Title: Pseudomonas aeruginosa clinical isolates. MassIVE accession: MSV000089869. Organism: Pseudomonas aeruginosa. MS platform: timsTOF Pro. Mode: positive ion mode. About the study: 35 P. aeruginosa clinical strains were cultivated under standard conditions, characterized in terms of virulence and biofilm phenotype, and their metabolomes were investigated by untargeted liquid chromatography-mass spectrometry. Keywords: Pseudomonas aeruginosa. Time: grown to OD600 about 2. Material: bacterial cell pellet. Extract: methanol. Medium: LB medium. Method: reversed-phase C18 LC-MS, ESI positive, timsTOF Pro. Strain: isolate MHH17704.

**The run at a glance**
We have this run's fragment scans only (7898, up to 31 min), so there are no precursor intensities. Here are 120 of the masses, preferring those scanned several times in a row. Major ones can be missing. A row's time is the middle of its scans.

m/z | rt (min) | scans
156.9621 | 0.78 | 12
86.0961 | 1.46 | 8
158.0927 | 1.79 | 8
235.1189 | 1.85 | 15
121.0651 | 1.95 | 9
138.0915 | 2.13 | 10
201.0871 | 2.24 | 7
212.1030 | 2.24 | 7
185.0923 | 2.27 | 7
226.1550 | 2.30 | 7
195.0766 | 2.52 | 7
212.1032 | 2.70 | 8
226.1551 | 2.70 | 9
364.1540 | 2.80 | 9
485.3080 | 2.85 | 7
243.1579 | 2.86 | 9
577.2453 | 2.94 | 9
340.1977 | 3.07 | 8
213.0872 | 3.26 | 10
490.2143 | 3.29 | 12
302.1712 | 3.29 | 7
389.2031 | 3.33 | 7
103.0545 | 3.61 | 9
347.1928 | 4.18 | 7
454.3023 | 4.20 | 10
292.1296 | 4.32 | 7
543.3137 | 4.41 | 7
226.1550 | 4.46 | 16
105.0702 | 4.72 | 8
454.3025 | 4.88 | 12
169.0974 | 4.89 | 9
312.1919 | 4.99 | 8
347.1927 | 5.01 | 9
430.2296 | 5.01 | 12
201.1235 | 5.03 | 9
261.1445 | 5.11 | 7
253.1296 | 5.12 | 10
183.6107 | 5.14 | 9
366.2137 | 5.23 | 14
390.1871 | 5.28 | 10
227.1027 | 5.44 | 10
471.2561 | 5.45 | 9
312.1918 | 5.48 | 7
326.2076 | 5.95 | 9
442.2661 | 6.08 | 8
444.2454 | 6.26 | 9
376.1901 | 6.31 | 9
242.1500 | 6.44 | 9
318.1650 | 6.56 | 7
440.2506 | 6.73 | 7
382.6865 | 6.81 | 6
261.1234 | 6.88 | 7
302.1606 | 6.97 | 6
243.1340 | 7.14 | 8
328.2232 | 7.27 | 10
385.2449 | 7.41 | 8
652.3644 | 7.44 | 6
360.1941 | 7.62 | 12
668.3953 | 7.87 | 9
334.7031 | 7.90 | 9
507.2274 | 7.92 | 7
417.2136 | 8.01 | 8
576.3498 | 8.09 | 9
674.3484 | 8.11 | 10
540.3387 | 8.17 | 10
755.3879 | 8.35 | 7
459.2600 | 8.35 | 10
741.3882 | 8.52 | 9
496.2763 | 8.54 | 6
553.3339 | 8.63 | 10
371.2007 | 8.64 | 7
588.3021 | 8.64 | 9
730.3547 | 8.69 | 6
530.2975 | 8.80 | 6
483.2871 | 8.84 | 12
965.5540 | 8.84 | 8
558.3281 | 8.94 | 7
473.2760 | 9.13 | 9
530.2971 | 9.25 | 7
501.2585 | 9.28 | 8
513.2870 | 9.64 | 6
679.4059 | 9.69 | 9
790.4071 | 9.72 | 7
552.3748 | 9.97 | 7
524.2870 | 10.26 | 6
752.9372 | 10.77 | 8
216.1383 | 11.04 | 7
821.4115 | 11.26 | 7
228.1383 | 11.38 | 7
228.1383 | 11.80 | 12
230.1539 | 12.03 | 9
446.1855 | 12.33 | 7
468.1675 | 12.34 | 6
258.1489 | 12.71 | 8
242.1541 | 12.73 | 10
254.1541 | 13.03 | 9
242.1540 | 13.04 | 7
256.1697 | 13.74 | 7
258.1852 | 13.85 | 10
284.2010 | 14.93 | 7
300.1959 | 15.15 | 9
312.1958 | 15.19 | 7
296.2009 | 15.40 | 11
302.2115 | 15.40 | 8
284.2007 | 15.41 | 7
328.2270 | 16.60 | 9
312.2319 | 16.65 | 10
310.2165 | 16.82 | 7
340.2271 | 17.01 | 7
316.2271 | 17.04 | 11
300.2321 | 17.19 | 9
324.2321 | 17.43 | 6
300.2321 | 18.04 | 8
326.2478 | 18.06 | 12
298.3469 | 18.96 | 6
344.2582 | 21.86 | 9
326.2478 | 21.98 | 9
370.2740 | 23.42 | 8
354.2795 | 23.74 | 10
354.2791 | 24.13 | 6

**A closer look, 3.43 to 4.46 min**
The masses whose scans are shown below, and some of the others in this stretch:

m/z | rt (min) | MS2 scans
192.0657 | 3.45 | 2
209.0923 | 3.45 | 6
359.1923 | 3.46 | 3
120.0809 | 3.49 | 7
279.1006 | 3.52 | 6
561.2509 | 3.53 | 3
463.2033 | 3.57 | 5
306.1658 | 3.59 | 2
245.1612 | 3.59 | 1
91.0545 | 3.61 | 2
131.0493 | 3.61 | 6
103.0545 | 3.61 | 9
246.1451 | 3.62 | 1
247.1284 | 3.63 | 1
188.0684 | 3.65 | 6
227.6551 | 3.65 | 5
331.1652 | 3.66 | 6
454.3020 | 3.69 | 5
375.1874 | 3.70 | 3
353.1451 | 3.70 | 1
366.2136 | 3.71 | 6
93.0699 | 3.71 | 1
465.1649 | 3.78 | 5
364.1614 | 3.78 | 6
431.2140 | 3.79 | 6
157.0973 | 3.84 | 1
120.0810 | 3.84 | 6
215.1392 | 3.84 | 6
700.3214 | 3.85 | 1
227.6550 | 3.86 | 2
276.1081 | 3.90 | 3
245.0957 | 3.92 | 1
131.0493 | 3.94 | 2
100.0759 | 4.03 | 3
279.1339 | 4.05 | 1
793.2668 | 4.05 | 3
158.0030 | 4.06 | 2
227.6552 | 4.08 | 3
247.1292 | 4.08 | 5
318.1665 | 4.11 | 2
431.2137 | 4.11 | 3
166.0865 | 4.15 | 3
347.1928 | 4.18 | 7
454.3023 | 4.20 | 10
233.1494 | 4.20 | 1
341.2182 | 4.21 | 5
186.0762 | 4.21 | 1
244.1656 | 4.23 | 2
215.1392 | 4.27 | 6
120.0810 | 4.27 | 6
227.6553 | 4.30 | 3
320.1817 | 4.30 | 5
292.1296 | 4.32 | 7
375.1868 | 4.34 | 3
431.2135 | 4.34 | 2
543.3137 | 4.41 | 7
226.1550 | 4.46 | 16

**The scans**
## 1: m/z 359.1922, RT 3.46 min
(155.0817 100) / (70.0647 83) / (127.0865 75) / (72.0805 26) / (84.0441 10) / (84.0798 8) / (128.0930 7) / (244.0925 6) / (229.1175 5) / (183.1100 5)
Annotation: C15H27N4O6+; most likely C15H26N4O6 as [M+H]+. No structure assigned.
Peak formulas, by exact mass:
  70.0647 = C4H8N+
  72.0805 = C4H10N+
  84.0441 = C4H6NO+
  127.0865 = C6H11N2O+
  155.0817 = C7H11N2O2+
  183.1100 = C4H15N4O4+ (C11H12O2 lost)
  244.0925 = C9H14N3O5+ (C6H13NO lost)
Possible structures for C15H26N4O6 [M+H]+ (probability):
  CC(C)C(NC(=O)C1CCCN1C(=O)CN)C(=O)NC(CO)C(=O)O (in silico) 0.19
  something else 0.81

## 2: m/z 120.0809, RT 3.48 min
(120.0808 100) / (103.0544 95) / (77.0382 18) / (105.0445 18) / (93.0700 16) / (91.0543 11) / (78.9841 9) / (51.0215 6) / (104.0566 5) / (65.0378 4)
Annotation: The ion is C8H10N+. Possibly formed in the source.
Peak formulas, by exact mass:
  65.0378 = C5H5+ (C3H5N lost)
  77.0382 = C6H5+ (C2H5N lost)
  91.0543 = C7H7+ (CH3N lost)
  93.0700 = C7H9+ (HCN lost)
  103.0544 = C8H7+ (NH3 lost)
  120.0808 = C8H10N+ precursor

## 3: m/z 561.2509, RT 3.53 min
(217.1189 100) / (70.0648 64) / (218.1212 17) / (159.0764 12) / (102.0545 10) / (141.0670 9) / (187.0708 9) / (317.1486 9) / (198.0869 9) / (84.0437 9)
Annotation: C22H37N6O11+; most likely C22H36N6O11 as [M+H]+. No structure assigned.
Peak formulas, by exact mass:
  70.0648 = C4H8N+
  84.0437 = C4H6NO+
  102.0545 = C4H8NO2+
  141.0670 = C6H9N2O2+
  159.0764 = C6H11N2O3+
  187.0708 = C7H11N2O4+
  198.0869 = C8H12N3O3+
  217.1189 = C9H17N2O4+

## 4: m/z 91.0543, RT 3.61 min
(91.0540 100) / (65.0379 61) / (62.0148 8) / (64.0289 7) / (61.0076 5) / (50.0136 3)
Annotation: The ion is C7H7+. Possibly formed in the source.
Peak formulas, by exact mass:
  65.0379 = C5H5+ (C2H2 lost)
  91.0540 = C7H7+ precursor

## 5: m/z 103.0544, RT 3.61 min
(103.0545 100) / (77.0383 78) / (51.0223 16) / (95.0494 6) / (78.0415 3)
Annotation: The ion is C8H7+.
Peak formulas, by exact mass:
  51.0223 = C4H3+ (C4H4 lost)
  77.0383 = C6H5+ (C2H2 lost)
  103.0545 = C8H7+ precursor

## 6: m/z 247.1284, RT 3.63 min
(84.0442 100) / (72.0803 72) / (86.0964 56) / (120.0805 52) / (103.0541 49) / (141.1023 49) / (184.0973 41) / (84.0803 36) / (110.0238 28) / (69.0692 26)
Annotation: C10H19N2O5+; most likely C10H18N2O5 as [M+H]+. No structure assigned. Likely class: Carboxylic acids and derivatives.
Peak formulas, by exact mass:
  69.0692 = C5H9+ (C5H10N2O5 lost)
  72.0803 = C4H10N+ (C6H9NO5 lost)
  84.0442 = C4H6NO+ (C6H13NO4 lost)
  84.0803 = C5H10N+ (C5H9NO5 lost)
  86.0964 = C5H12N+ (C5H7NO5 lost)
  103.0541 = C8H7+
  110.0238 = C5H4NO2+
  120.0805 = C8H10N+
  141.1023 = C7H13N2O+ (C3H6O4 lost)
  184.0973 = C9H14NO3+ (CH5NO2 lost)

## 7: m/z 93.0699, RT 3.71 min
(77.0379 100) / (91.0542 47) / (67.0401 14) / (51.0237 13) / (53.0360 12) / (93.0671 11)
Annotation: The ion is C7H9+.
Peak formulas, by exact mass:
  51.0237 = C4H3+ (C3H6 lost)
  77.0379 = C6H5+ (CH4 lost)

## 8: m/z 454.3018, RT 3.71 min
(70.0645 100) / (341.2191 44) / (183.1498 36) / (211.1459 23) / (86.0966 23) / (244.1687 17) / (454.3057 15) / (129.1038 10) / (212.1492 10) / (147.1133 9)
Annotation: C22H40N5O5+; most likely C22H39N5O5 as [M+H]+. No structure assigned.
Peak formulas, by exact mass:
  70.0645 = C4H8N+
  86.0966 = C5H12N+
  147.1133 = C6H15N2O2+
  183.1498 = C10H19N2O+
  244.1687 = C14H20N4+•
  341.2191 = C16H29N4O4+ (C6H11NO lost)
  454.3057 = C22H40N5O5+ precursor
Possible structures for C22H39N5O5 [M+H]+ (probability):
  CCC(C)C(N)C(=O)N1CCCC1C(=O)N1CCCC1C(=O)NC(CCCCN)C(=O)O (in silico) 0.20
  something else 0.80

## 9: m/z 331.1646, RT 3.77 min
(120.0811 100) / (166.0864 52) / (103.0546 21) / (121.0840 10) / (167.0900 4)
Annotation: The ion is C18H23N2O4+. Likely class: Carboxylic acids and derivatives.
Peak formulas, by exact mass:
  103.0546 = C8H7+
  120.0811 = C8H10N+
  166.0864 = C9H12NO2+ (C9H11NO2 lost)

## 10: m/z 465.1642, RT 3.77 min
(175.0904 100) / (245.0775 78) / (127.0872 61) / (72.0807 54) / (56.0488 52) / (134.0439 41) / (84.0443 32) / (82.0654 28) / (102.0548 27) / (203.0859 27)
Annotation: C17H29N4O9S+; most likely C17H28N4O9S as [M+H]+. No structure assigned.
Peak formulas, by exact mass:
  56.0488 = C3H6N+
  72.0807 = C4H10N+
  82.0654 = C5H8N+
  84.0443 = C4H6NO+
  102.0548 = C4H8NO2+
  127.0872 = C6H11N2O+
  175.0904 = C7H15N2OS+
  245.0775 = C9H13N2O6+
Possible structures for C17H28N4O9S [M+H]+ (probability):
  CSCCC(NC(=O)C(C)N)C(=O)NC(CCC(=O)O)C(=O)NC(CC(=O)O)C(=O)O (in silico) 0.17
  something else 0.83

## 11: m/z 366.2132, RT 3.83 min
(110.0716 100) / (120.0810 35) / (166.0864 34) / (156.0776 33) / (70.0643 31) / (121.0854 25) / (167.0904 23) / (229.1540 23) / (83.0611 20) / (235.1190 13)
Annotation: C17H28N5O4+; most likely C17H27N5O4 as [M+H]+. No structure assigned.
Peak formulas, by exact mass:
  70.0643 = C4H8N+
  83.0611 = C4H7N2+
  110.0716 = C5H8N3+
  120.0810 = C8H10N+
  121.0854 = C5H13O3+
  156.0776 = C6H10N3O2+
  166.0864 = C9H12NO2+
  235.1190 = C11H15N4O2+ (C6H13NO2 lost)

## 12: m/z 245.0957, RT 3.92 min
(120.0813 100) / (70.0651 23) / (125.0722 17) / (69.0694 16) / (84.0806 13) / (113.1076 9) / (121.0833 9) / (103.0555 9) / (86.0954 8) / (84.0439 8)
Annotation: Low-mass fragments fit 120.0813 C8H10N+, 113.1076 C6H13N2+, 84.0806 C5H10N+, 84.0439 C4H6NO+, 70.0651 C4H8N+. No formula scored well. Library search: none.

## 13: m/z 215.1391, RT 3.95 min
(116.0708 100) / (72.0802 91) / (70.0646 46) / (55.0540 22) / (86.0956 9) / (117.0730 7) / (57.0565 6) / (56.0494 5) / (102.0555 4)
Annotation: Putatively Valylproline (C10H18N2O3, [M+H]+): C1CCN(C(=O)C(N)C(C)C)C1C(=O)O.
Peak formulas, by exact mass:
  55.0540 = C4H7+ (C6H12N2O3 lost)
  70.0646 = C4H8N+ pyrrolinium (proline/pyrrolidine immonium)
  72.0802 = C4H10N+ valine immonium
  86.0956 = C5H12N+ (C5H7NO3 lost)
  116.0708 = C5H10NO2+ (*N1CCCC1C(=O)O)

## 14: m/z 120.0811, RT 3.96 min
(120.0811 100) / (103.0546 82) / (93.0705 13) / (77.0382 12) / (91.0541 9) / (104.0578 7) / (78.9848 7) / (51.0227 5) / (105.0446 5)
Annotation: The ion is C8H10N+. Possibly formed in the source.
Peak formulas, by exact mass:
  51.0227 = C4H3+ (C4H7N lost)
  77.0382 = C6H5+ (C2H5N lost)
  91.0541 = C7H7+ (CH3N lost)
  93.0705 = C7H9+ (HCN lost)
  103.0546 = C8H7+ (NH3 lost)
  120.0811 = C8H10N+ precursor

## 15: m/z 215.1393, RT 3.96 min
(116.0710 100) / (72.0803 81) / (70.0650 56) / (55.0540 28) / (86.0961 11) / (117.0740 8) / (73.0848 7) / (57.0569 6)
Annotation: C10H18N2O3, seen as [M+H]+. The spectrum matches Valylproline, CC(C)C(N)C(=O)N1CCCC1C(=O)O (MSI level 2).
Peak formulas, by exact mass:
  55.0540 = C4H7+ (C6H12N2O3 lost)
  70.0650 = C4H8N+ pyrrolinium (proline/pyrrolidine immonium)
  72.0803 = C4H10N+ valine immonium
  86.0961 = C5H12N+ (C5H7NO3 lost)
  116.0710 = C5H10NO2+ (*N1CCCC1C(=O)O)

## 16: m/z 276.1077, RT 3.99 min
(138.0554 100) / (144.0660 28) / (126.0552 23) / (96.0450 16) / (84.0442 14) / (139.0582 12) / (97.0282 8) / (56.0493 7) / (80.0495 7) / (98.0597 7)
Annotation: The ion is C11H18NO7+.
Peak formulas, by exact mass:
  56.0493 = C3H6N+
  80.0495 = C5H6N+ (C6H12O7 lost)
  84.0442 = C4H6NO+ (C7H12O6 lost)
  96.0450 = C5H6NO+ (C6H12O6 lost)
  97.0282 = C5H5O2+ (C6H13NO5 lost)
  98.0597 = C5H8NO+ (C6H10O6 lost)
  126.0552 = C6H8NO2+ (C5H10O5 lost)
  138.0554 = C7H8NO2+ (C4H10O5 lost)
  144.0660 = C6H10NO3+ (C5H8O4 lost)

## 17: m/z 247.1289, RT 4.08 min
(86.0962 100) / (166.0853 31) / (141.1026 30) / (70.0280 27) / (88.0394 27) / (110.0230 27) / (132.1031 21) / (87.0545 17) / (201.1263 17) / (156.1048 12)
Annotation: [M+H]+ of C10H18N2O5; a weak lead is aspartylleucine, CC(C)CC(NC(=O)C(N)CC(=O)O)C(=O)O or something close to it. A better scan would help confirm this.
Peak formulas, by exact mass:
  70.0280 = C3H4NO+ (C7H15NO4 lost)
  86.0962 = C5H12N+ (C5H7NO5 lost)
  87.0545 = C3H7N2O+ (C7H12O4 lost)
  88.0394 = C3H6NO2+ (C7H13NO3 lost)
  110.0230 = C5H4NO2+
  141.1026 = C7H13N2O+ (C3H6O4 lost)
Possible structures for C10H18N2O5 [M+H]+ (probability):
  aspartylleucine, CC(C)CC(NC(=O)C(N)CC(=O)O)C(=O)O 0.26
  Asp-Ile, CCC(C)C(NC(=O)C(N)CC(=O)O)C(=O)O 0.10
  something else 0.64

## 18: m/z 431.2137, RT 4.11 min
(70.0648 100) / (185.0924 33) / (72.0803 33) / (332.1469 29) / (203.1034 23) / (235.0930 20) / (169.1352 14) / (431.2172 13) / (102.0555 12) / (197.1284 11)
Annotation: C18H31N4O8+; most likely C18H30N4O8 as [M+H]+. No structure assigned. Likely class: Polypeptides.
Peak formulas, by exact mass:
  70.0648 = C4H8N+
  72.0803 = C4H10N+
  102.0555 = C4H8NO2+
  185.0924 = C8H13N2O3+
  197.1284 = C10H17N2O2+
  203.1034 = C8H15N2O4+
  235.0930 = C8H15N2O6+ (C10H16N2O2 lost)
  431.2172 = C18H31N4O8+ precursor
Possible structures for C18H30N4O8 [M+H]+ (probability):
  CC(C)C(N)C(=O)N1CCCC1C(=O)NC(CO)C(=O)NC(CCC(=O)O)C(=O)O (in silico) 0.20
  something else 0.80

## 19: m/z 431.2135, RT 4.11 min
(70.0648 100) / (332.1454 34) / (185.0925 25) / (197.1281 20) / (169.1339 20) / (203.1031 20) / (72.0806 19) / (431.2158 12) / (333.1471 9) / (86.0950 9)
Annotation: C18H31N4O8+; most likely C18H30N4O8 as [M+H]+. No structure assigned. Likely class: Polypeptides.
Peak formulas, by exact mass:
  70.0648 = C4H8N+
  72.0806 = C4H10N+
  169.1339 = C9H17N2O+
  185.0925 = C8H13N2O3+
  197.1281 = C10H17N2O2+
  203.1031 = C8H15N2O4+
  332.1454 = C13H22N3O7+ (C5H9NO lost)
  431.2158 = C18H31N4O8+ precursor
Possible structures for C18H30N4O8 [M+H]+ (probability):
  CC(C)C(N)C(=O)N1CCCC1C(=O)NC(CO)C(=O)NC(CCC(=O)O)C(=O)O (in silico) 0.20
  something else 0.80

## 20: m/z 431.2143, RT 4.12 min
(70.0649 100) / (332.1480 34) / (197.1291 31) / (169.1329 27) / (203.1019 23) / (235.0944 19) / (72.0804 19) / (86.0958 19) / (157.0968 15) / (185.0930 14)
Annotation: C18H31N4O8+; most likely C18H30N4O8 as [M+H]+. No structure assigned. Likely class: Polypeptides.
Peak formulas, by exact mass:
  70.0649 = C4H8N+
  72.0804 = C4H10N+
  86.0958 = C5H12N+
  157.0968 = C7H13N2O2+
  169.1329 = C9H17N2O+
  185.0930 = C8H13N2O3+
  197.1291 = C10H17N2O2+
Possible structures for C18H30N4O8 [M+H]+ (probability):
  CC(C)C(N)C(=O)N1CCCC1C(=O)NC(CO)C(=O)NC(CCC(=O)O)C(=O)O (in silico) 0.20
  something else 0.80

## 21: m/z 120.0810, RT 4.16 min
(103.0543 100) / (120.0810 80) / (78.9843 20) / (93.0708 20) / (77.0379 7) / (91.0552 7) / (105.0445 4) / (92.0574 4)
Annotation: The ion is C8H10N+. Possibly formed in the source.
Peak formulas, by exact mass:
  77.0379 = C6H5+ (C2H5N lost)
  91.0552 = C7H7+ (CH3N lost)
  93.0708 = C7H9+ (HCN lost)
  103.0543 = C8H7+ (NH3 lost)
  120.0810 = C8H10N+ precursor

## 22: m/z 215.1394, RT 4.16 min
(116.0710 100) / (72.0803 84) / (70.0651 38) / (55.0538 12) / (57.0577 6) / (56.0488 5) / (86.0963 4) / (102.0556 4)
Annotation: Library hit: Valylproline; C10H18N2O3; [M+H]+; CC(C)C(N)C(=O)N1CCCC1C(=O)O.
Peak formulas, by exact mass:
  55.0538 = C4H7+ (C6H12N2O3 lost)
  70.0651 = C4H8N+ pyrrolinium (proline/pyrrolidine immonium)
  72.0803 = C4H10N+ valine immonium
  86.0963 = C5H12N+ (C5H7NO3 lost)
  116.0710 = C5H10NO2+ (*N1CCCC1C(=O)O)

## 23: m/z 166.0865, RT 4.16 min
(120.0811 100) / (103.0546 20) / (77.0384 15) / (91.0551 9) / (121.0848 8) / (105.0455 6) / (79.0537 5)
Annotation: C9H11NO2, seen as [M+H]+. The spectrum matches Phenylalanine, NC(Cc1ccccc1)C(=O)O (MSI level 2).
Peak formulas, by exact mass:
  77.0384 = C6H5+ phenyl
  79.0537 = C6H7+ (*c1ccccc1)
  91.0551 = C7H7+ benzyl/tropylium
  103.0546 = C8H7+ (CH5NO2 lost)
  120.0811 = C8H10N+ phenylalanine immonium

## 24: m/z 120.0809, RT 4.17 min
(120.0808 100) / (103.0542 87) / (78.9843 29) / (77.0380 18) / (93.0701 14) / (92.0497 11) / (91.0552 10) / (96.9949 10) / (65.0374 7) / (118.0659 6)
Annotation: The ion is C8H10N+. Possibly formed in the source.
Peak formulas, by exact mass:
  77.0380 = C6H5+ (C2H5N lost)
  91.0552 = C7H7+ (CH3N lost)
  92.0497 = C6H6N+ (C2H4 lost)
  93.0701 = C7H9+ (HCN lost)
  103.0542 = C8H7+ (NH3 lost)
  120.0808 = C8H10N+ precursor

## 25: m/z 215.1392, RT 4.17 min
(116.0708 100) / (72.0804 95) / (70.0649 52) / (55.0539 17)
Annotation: Neutral formula C10H18N2O3 ([M+H]+); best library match Valylproline, SMILES CC(C)C(N)C(=O)N1CCCC1C(=O)O.
Peak formulas, by exact mass:
  55.0539 = C4H7+ (C6H12N2O3 lost)
  70.0649 = C4H8N+ pyrrolinium (proline/pyrrolidine immonium)
  72.0804 = C4H10N+ valine immonium
  116.0708 = C5H10NO2+ (*N1CCCC1C(=O)O)

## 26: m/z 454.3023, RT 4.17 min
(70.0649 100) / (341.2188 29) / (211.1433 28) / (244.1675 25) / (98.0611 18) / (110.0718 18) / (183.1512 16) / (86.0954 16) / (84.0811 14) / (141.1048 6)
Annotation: C22H40N5O5+; most likely C22H39N5O5 as [M+H]+. No structure assigned.
Peak formulas, by exact mass:
  70.0649 = C4H8N+
  84.0811 = C5H10N+
  98.0611 = C5H8NO+
  110.0718 = C5H8N3+
  211.1433 = C9H17N5O+•
  341.2188 = C16H29N4O4+ (C6H11NO lost)
Possible structures for C22H39N5O5 [M+H]+ (probability):
  CCC(C)C(N)C(=O)N1CCCC1C(=O)N1CCCC1C(=O)NC(CCCCN)C(=O)O (in silico) 0.20
  something else 0.80

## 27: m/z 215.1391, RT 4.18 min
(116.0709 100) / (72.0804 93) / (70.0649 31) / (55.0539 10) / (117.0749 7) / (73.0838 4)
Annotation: C10H18N2O3, seen as [M+H]+. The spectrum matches Valylproline, CC(C)C(N)C(=O)N1CCCC1C(=O)O (MSI level 2).
Peak formulas, by exact mass:
  55.0539 = C4H7+ (C6H12N2O3 lost)
  70.0649 = C4H8N+ pyrrolinium (proline/pyrrolidine immonium)
  72.0804 = C4H10N+ valine immonium
  116.0709 = C5H10NO2+ (*N1CCCC1C(=O)O)

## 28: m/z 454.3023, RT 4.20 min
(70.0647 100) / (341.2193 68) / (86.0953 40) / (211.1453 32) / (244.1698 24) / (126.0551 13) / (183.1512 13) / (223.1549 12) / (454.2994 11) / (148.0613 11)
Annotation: C22H40N5O5+; most likely C22H39N5O5 as [M+H]+. No structure assigned.
Peak formulas, by exact mass:
  70.0647 = C4H8N+
  126.0551 = C6H8NO2+
  211.1453 = C11H19N2O2+
  244.1698 = C16H22NO+
  341.2193 = C16H29N4O4+ (C6H11NO lost)
  454.2994 = C22H40N5O5+ precursor
Possible structures for C22H39N5O5 [M+H]+ (probability):
  CCC(C)C(N)C(=O)N1CCCC1C(=O)N1CCCC1C(=O)NC(CCCCN)C(=O)O (in silico) 0.20
  something else 0.80

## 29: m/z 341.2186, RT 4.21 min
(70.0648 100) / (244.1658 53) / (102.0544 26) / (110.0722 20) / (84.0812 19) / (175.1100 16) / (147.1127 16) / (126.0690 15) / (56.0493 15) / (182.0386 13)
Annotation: The ion is C16H29N4O4+. Possibly formed in the source.
Peak formulas, by exact mass:
  56.0493 = C3H6N+
  70.0648 = C4H8N+
  84.0812 = C5H10N+
  102.0544 = C4H8NO2+
  110.0722 = C5H8N3+
  147.1127 = C6H15N2O2+ (C10H14N2O2 lost)
  175.1100 = C10H13N3+•
  244.1658 = C11H22N3O3+ (C5H7NO lost)

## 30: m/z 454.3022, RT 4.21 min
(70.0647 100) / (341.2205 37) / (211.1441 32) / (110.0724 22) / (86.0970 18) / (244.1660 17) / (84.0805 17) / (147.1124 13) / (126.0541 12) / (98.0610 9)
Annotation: C22H40N5O5+; most likely C22H39N5O5 as [M+H]+. No structure assigned.
Peak formulas, by exact mass:
  70.0647 = C4H8N+
  84.0805 = C5H10N+
  86.0970 = C5H12N+
  98.0610 = C5H8NO+
  126.0541 = C4H6N4O+•
  147.1124 = C6H15N2O2+
  211.1441 = C11H19N2O2+
  244.1660 = C11H22N3O3+
Possible structures for C22H39N5O5 [M+H]+ (probability):
  CCC(C)C(N)C(=O)N1CCCC1C(=O)N1CCCC1C(=O)NC(CCCCN)C(=O)O (in silico) 0.20
  something else 0.80

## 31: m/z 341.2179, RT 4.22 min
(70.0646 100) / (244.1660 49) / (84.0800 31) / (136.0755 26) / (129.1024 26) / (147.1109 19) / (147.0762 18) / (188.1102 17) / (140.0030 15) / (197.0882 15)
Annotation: The ion is C16H29N4O4+. Possibly formed in the source.
Peak formulas, by exact mass:
  70.0646 = C4H8N+
  84.0800 = C5H10N+
  129.1024 = C6H13N2O+
  136.0755 = C8H10NO+
  147.0762 = C5H11N2O3+ (C11H18N2O lost)
  244.1660 = C11H22N3O3+ (C5H7NO lost)

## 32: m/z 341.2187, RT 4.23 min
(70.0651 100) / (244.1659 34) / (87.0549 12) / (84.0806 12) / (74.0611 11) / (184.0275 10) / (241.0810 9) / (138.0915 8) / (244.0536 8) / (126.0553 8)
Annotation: The ion is C16H29N4O4+. Possibly formed in the source.
Peak formulas, by exact mass:
  70.0651 = C4H8N+
  74.0611 = C3H8NO+
  84.0806 = C5H10N+
  87.0549 = C3H7N2O+
  126.0553 = C6H8NO2+
  138.0915 = C8H12NO+
  244.1659 = C11H22N3O3+ (C5H7NO lost)

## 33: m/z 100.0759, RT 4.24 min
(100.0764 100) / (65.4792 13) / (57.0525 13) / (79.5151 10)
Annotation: The ion is C5H10NO+. A better scan would help confirm this.

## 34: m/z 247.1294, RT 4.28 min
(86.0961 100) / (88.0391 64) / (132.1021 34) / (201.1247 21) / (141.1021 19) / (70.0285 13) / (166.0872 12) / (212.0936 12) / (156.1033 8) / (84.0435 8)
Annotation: C10H18N2O5, [M+H]+: aspartylleucine or an isomer (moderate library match). CC(C)CC(NC(=O)C(N)CC(=O)O)C(=O)O.
Peak formulas, by exact mass:
  70.0285 = C3H4NO+ (C7H15NO4 lost)
  84.0435 = C4H6NO+ (C6H13NO4 lost)
  86.0961 = C5H12N+ (C5H7NO5 lost)
  88.0391 = C3H6NO2+ (C7H13NO3 lost)
  132.1021 = C6H14NO2+ (C4H5NO3 lost)
  141.1021 = C7H13N2O+ (C3H6O4 lost)
  166.0872 = C9H12NO2+

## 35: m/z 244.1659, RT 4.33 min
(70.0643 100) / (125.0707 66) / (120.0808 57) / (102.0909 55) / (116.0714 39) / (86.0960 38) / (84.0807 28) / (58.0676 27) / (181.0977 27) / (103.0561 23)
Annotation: Tentative composition C11H22N3O3+. This ion alone may not settle the call.
Peak formulas, by exact mass:
  70.0643 = C4H8N+ (C7H14N2O3 lost)
  84.0807 = C5H10N+ (C6H12N2O3 lost)
  86.0960 = C5H12N+ (C6H10N2O3 lost)
  102.0909 = C5H12NO+ (C6H10N2O2 lost)
  116.0714 = C5H10NO2+ (C6H12N2O lost)
  120.0808 = C8H10N+
  125.0707 = C6H9N2O+ (C5H13NO2 lost)
  181.0977 = C9H13N2O2+

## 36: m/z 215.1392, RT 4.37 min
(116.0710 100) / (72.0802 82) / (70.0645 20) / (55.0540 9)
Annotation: Valylproline, C10H18N2O3, [M+H]+, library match (level 2). SMILES CC(C)C(N)C(=O)N1CCCC1C(=O)O.
Peak formulas, by exact mass:
  55.0540 = C4H7+ (C6H12N2O3 lost)
  70.0645 = C4H8N+ pyrrolinium (proline/pyrrolidine immonium)
  72.0802 = C4H10N+ valine immonium
  116.0710 = C5H10NO2+ (*N1CCCC1C(=O)O)

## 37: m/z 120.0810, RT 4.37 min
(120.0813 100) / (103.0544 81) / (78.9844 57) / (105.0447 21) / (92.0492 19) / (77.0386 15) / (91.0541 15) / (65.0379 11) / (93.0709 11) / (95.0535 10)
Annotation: The ion is C8H10N+. A better scan would help confirm this.
Peak formulas, by exact mass:
  65.0379 = C5H5+ (C3H5N lost)
  77.0386 = C6H5+ (C2H5N lost)
  91.0541 = C7H7+ (CH3N lost)
  92.0492 = C6H6N+ (C2H4 lost)
  93.0709 = C7H9+ (HCN lost)
  103.0544 = C8H7+ (NH3 lost)
  120.0813 = C8H10N+ precursor

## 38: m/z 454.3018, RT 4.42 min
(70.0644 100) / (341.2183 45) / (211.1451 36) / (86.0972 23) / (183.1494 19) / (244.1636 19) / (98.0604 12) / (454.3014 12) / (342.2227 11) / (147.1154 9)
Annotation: Tentative composition C22H40N5O5+. A better scan would help confirm this.
Peak formulas, by exact mass:
  70.0644 = C4H8N+
  86.0972 = C5H12N+
  98.0604 = C5H8NO+
  183.1494 = C10H19N2O+
  211.1451 = C11H19N2O2+
  341.2183 = C16H29N4O4+ (C6H11NO lost)
  454.3014 = C22H40N5O5+ precursor

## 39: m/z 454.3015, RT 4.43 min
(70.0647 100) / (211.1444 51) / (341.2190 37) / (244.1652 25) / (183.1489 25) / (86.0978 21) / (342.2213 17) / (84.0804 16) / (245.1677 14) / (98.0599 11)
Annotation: Tentative composition C22H40N5O5+.
Peak formulas, by exact mass:
  70.0647 = C4H8N+
  84.0804 = C5H10N+
  98.0599 = C5H8NO+
  183.1489 = C10H19N2O+
  211.1444 = C11H19N2O2+
  244.1652 = C11H22N3O3+
  341.2190 = C16H29N4O4+ (C6H11NO lost)

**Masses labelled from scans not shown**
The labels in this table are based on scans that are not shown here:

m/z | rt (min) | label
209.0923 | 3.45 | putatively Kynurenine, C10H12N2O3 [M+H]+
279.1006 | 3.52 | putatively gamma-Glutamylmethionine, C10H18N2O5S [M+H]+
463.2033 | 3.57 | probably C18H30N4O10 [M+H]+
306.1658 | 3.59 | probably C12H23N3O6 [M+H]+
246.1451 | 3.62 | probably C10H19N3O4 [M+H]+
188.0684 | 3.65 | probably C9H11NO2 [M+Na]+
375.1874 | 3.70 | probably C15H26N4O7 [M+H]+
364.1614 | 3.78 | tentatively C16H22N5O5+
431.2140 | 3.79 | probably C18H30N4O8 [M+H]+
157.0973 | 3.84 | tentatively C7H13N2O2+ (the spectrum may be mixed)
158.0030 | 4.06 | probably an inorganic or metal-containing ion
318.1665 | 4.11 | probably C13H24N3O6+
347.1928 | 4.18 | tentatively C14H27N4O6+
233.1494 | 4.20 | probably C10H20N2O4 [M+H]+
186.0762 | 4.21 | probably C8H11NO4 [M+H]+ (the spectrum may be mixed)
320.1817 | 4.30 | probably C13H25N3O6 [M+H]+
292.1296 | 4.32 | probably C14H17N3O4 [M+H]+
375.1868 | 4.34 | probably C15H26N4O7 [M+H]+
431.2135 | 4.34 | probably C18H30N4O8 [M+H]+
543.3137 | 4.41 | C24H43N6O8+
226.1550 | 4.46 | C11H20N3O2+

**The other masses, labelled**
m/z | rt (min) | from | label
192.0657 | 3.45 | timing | probably [M+H-NH3]+ of the molecule that gives 209.0923 (putatively Kynurenine)
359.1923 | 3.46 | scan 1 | probably C15H26N4O6 [M+H]+
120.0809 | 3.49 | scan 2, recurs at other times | C8H10N+ (perhaps background, or a peak's tail)
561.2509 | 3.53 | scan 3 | probably C22H36N6O11 [M+H]+
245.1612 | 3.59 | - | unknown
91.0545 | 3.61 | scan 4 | C7H7+
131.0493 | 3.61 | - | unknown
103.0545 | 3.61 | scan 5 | C8H7+
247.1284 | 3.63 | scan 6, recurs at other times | probably C10H18N2O5 [M+H]+ (perhaps background, or a peak's tail)
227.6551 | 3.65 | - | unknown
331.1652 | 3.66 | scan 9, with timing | probably [2M+H]+ of the molecule that gives 188.0684 (C9H11NO2)
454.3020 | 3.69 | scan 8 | probably C22H39N5O5 [M+H]+
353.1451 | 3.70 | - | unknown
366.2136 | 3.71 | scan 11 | probably C17H27N5O4 [M+H]+
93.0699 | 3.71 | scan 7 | C7H9+
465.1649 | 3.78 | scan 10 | probably C17H28N4O9S [M+H]+
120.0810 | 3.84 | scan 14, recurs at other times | C8H10N+ (perhaps background, or a peak's tail)
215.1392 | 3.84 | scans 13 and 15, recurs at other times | putatively Valylproline, C10H18N2O3 [M+H]+ (perhaps background, or a peak's tail)
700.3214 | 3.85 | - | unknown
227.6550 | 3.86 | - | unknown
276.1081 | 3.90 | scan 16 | C11H18NO7+
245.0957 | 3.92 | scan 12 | unknown
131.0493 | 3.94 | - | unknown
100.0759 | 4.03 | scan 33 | probably C5H10NO+
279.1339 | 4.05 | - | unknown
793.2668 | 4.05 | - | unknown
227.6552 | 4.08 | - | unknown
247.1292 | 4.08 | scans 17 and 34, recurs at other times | tentatively aspartylleucine or an isomer, C10H18N2O5 [M+H]+ (perhaps background, or a peak's tail)
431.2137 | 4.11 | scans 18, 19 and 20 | probably C18H30N4O8 [M+H]+
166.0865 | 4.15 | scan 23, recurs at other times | putatively Phenylalanine, C9H11NO2 [M+H]+ (perhaps background, or a peak's tail)
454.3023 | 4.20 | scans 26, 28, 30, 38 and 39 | probably C22H39N5O5 [M+H]+
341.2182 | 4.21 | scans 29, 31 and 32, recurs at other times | C16H29N4O4+ (perhaps background, or a peak's tail)
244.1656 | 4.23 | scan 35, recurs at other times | tentatively C11H22N3O3+ (perhaps background, or a peak's tail)
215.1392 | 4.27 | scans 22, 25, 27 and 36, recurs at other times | putatively Valylproline, C10H18N2O3 [M+H]+ (perhaps background, or a peak's tail)
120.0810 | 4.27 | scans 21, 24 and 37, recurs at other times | C8H10N+ (perhaps background, or a peak's tail)
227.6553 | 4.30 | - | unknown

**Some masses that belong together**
- At 3.45 min, 2 masses probably come from one molecule, putatively Kynurenine (C10H12N2O3): 209.0923 [M+H]+ and 192.0657 [M+H-NH3]+.
- At 3.65 min, 2 masses probably come from one molecule, C9H11NO2: 188.0684 [M+Na]+ and 331.1652 [2M+H]+.